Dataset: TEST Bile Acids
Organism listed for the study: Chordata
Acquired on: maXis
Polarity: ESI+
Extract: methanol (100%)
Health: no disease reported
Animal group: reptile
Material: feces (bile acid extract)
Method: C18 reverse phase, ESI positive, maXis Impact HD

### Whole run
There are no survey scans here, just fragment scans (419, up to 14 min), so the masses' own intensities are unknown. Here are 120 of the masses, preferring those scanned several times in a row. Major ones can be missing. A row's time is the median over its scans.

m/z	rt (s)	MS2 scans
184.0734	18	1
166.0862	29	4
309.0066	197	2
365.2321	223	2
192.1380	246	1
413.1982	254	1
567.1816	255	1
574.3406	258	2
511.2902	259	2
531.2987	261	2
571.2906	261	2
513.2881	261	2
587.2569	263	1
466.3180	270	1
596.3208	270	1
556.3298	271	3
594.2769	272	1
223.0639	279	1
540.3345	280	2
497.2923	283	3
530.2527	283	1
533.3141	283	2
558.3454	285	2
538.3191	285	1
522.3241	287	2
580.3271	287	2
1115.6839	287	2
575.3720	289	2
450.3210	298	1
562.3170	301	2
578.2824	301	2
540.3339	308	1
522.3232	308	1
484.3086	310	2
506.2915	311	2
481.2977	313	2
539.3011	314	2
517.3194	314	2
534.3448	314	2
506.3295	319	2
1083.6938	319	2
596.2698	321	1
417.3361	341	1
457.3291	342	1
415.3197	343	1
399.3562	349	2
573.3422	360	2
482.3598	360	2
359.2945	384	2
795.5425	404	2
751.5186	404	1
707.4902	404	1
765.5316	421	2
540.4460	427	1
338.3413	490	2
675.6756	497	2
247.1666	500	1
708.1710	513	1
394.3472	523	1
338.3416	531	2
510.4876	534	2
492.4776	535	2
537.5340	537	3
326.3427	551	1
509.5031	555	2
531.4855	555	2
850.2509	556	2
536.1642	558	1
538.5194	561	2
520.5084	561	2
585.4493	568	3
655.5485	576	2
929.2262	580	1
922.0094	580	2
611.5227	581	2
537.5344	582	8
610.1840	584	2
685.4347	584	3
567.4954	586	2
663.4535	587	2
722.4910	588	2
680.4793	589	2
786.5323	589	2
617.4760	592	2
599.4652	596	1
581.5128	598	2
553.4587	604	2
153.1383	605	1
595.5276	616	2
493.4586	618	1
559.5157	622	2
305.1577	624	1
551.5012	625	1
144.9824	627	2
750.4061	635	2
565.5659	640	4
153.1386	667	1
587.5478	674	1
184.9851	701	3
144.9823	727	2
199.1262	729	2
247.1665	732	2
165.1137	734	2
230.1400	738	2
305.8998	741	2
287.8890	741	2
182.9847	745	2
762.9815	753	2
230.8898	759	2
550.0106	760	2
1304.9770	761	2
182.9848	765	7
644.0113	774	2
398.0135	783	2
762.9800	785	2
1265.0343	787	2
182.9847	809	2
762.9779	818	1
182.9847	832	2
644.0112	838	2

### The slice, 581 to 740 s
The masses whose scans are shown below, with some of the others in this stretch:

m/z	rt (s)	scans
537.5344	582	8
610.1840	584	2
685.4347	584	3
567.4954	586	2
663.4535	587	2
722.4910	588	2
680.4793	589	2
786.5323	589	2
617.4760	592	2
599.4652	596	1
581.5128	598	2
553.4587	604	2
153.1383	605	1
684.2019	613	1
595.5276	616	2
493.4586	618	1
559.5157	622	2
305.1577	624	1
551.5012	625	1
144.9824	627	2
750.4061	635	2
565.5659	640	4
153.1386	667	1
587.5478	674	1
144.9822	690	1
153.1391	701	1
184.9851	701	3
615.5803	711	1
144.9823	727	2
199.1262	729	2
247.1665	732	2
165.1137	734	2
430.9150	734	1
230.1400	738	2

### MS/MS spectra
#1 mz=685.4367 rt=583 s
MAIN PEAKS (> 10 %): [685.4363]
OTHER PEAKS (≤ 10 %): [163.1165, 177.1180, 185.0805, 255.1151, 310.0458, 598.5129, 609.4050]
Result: Ion formula C42H63NaO4P+; adduct and structure open. This ion alone may not settle the call.

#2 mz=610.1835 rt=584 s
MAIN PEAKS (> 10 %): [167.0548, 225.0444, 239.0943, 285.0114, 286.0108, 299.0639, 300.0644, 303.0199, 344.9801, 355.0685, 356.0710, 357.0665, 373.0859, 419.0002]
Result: Likely siloxane background ion. Confidence 0.95.

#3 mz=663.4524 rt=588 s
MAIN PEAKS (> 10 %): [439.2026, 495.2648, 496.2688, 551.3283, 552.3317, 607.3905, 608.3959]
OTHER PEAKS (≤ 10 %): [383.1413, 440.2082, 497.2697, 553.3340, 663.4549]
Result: [M+H]+, C42H63O4P, CC(C)(C)c1ccc(OP(=O)(Oc2ccc(C(C)(C)C)cc2C(C)(C)C)Oc2ccc(C(C)(C)C)cc2C(C)(C)C)c(C(C)(C)C)c1, Tris(2,4-di-tert-butylphenyl)phosphate [level 2]. Class: Organic acids and derivatives / Organic phosphoric acids and derivatives.
Peaks:
  383.1413 C22H24O4P+
  439.2026 C26H32O4P+
  495.2648 C30H40O4P+ (loss of C12H24)
  551.3283 C34H48O4P+ (loss of C8H16)
  607.3905 C38H56O4P+ (loss of C4H8)
  663.4549 C42H64O4P+ (precursor)

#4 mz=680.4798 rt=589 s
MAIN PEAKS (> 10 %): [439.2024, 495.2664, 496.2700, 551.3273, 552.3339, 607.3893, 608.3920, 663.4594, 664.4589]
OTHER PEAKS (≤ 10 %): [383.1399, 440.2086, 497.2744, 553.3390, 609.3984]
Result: Elutes with scan 3, and together they fit one molecule, C42H63O4P, as [M+H]+ there and [M+NH4]+ here. [M+NH4]+ of C42H63O4P, probably Tris(2,4-di-tert-butylphenyl)phosphate, CC(C)(C)c1ccc(OP(=O)(Oc2ccc(C(C)(C)C)cc2C(C)(C)C)Oc2ccc(C(C)(C)C)cc2C(C)(C)C)c(C(C)(C)C)c1. Confidence 0.80. Likely class: Organic phosphoric acids and derivatives.
Peaks:
  439.2024 C26H32O4P+
  495.2664 C30H40O4P+ (loss of C12H27N)
  551.3273 C34H48O4P+ (loss of C8H19N)
  607.3893 C38H56O4P+ (loss of C4H11N)
  664.4589 C42H65O4P+•
Chance of each structure for C42H63O4P [M+NH4]+:
  Tris(2,4-di-tert-butylphenyl)phosphate, CC(C)(C)c1ccc(OP(=O)(Oc2ccc(C(C)(C)C)cc2C(C)(C)C)Oc2ccc(C(C)(C)C)cc2C(C)(C)C)c(C(C)(C)C)c1 0.80
  none of these 0.20

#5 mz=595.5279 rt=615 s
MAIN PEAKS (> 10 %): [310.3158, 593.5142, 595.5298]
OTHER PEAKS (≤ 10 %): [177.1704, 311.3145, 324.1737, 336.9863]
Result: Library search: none. Ranked ion formulas (unconfirmed): C37H71O5+, score 0.14.

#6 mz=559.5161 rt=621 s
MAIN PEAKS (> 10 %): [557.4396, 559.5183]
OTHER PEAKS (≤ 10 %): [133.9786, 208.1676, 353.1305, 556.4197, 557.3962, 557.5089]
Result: Tentative composition C34H68N2NaO2+. This ion alone may not settle the call.

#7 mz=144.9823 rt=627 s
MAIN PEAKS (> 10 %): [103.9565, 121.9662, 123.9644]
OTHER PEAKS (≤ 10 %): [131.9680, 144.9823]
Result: Likely inorganic or metal-containing ion. Confidence 0.80.

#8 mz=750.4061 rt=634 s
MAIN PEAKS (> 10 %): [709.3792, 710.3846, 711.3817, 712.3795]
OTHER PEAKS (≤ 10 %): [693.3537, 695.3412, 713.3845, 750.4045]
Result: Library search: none. Ranked ion formulas (unconfirmed): C39H60NO13+, score 0.24.

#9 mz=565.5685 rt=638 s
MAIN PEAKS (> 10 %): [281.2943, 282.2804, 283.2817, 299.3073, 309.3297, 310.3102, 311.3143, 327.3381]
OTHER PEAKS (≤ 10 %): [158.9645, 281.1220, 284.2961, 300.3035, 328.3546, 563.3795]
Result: Tentative composition C36H73N2O2+. The call may need more than this one scan.

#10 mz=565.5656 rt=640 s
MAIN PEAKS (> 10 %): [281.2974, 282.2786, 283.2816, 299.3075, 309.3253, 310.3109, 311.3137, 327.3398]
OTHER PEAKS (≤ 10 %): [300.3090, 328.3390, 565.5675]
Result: Tentative composition C36H73N2O2+. The call may need more than this one scan. Confidence 0.83.
Peaks:
  282.2786 C18H36NO+
  309.3253 C20H41N2+
  310.3109 C20H40NO+
  565.5675 C36H73N2O2+ (precursor)
Chance of each structure for C36H72N2O2 [M+H]+:
  N-[2-(hexadecanoylamino)ethyl]octadecanamide, CCCCCCCCCCCCCCCCCC(=O)NCCNC(=O)CCCCCCCCCCCCCCC 0.11
  CCCCCCCCCCCCCCCC(=O)NCCN(CC)C(=O)CCCCCCCCCCCCCCC (in silico) 0.05
  none of these 0.84

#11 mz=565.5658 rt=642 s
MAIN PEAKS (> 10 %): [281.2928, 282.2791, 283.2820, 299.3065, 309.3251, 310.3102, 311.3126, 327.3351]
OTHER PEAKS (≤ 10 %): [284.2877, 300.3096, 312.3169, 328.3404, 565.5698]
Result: Likely N-[2-(hexadecanoylamino)ethyl]octadecanamide, CCCCCCCCCCCCCCCCCC(=O)NCCNC(=O)CCCCCCCCCCCCCCC or a close isomer (C36H72N2O2, [M+H]+). Confidence 0.73. Likely class: Fatty Acyls.
Peaks:
  282.2791 C18H36NO+
  309.3251 C20H41N2+
  310.3102 C20H40NO+
  565.5698 C36H73N2O2+ (precursor)

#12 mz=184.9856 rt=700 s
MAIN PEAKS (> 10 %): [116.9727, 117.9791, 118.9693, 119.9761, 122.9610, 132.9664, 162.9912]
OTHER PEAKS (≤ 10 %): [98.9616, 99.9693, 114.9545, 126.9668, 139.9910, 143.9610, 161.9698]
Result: Likely inorganic or metal-containing ion. Confidence 0.80.

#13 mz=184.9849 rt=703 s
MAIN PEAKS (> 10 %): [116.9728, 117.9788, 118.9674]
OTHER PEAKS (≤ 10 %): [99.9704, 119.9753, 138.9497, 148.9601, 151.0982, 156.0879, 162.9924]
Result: Likely inorganic or metal-containing ion. Confidence 0.80.

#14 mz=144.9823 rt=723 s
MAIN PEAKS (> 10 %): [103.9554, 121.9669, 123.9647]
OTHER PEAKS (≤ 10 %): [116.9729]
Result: Likely inorganic or metal-containing ion. Confidence 0.80.

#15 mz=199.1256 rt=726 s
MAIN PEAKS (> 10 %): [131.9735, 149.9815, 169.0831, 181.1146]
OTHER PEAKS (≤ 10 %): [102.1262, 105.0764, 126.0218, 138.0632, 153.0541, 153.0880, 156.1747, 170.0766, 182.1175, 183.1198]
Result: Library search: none. No formula scored well. Precursor loses H2O to 181.1146.

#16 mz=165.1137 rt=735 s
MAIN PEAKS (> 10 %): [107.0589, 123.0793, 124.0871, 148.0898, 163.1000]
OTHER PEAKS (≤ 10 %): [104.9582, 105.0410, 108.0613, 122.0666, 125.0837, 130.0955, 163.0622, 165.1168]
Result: Ion formula C8H13N4+; adduct and structure open. A better scan would help confirm this. Confidence 0.92.
Peaks:
  123.0793 C6H9N3+•
  124.0871 C6H10N3+ (loss of C2H3N)

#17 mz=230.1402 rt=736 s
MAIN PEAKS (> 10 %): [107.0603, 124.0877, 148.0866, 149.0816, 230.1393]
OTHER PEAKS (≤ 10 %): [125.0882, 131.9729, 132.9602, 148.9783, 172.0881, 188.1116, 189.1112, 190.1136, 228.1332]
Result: Tentative composition C12H16N5+. A better scan would help confirm this. Confidence 0.80.
Peaks:
  107.0603 C6H7N2+ (loss of C6H9N3)
  124.0877 C6H10N3+ (loss of C6H6N2)
  148.0866 C8H10N3+ (loss of C4H6N2)
  149.0816 C7H9N4+ (loss of C5H7N)

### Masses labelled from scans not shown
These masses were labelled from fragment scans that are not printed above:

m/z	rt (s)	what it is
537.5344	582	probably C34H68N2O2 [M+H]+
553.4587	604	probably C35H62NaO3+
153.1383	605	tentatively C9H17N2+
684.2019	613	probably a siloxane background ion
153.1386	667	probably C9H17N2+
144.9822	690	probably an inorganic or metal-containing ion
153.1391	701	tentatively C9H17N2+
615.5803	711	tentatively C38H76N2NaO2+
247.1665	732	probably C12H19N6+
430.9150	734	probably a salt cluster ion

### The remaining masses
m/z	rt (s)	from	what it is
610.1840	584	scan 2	probably a siloxane background ion
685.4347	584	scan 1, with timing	probably [M+Na]+ of the molecule that gives 663.4535 (putatively Tris(2,4-di-tert-butylphenyl)phosphate), usually a lab contaminant
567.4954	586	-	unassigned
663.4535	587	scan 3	putatively Tris(2,4-di-tert-butylphenyl)phosphate, C42H63O4P [M+H]+, usually a lab contaminant
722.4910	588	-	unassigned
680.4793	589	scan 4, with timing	probably [M+NH4]+ of the molecule that gives 663.4535 (putatively Tris(2,4-di-tert-butylphenyl)phosphate), usually a lab contaminant
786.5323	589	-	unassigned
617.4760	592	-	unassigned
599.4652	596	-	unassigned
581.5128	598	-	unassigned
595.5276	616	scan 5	unassigned
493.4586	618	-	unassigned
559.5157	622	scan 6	tentatively C34H68N2NaO2+
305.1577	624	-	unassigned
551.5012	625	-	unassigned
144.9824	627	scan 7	probably an inorganic or metal-containing ion
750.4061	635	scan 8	unassigned
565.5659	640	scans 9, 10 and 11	likely N-[2-(hexadecanoylamino)ethyl]octadecanamide or an isomer, C36H72N2O2 [M+H]+, usually a lab contaminant
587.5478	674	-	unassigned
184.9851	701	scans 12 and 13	probably an inorganic or metal-containing ion
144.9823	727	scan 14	probably an inorganic or metal-containing ion
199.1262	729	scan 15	unassigned
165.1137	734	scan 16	probably C8H13N4+
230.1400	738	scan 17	tentatively C12H16N5+

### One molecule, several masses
- At 587 s, 3 masses probably come from one molecule, putatively Tris(2,4-di-tert-butylphenyl)phosphate (C42H63O4P), usually a lab contaminant: 663.4535 [M+H]+, 685.4347 [M+Na]+ and 680.4793 [M+NH4]+.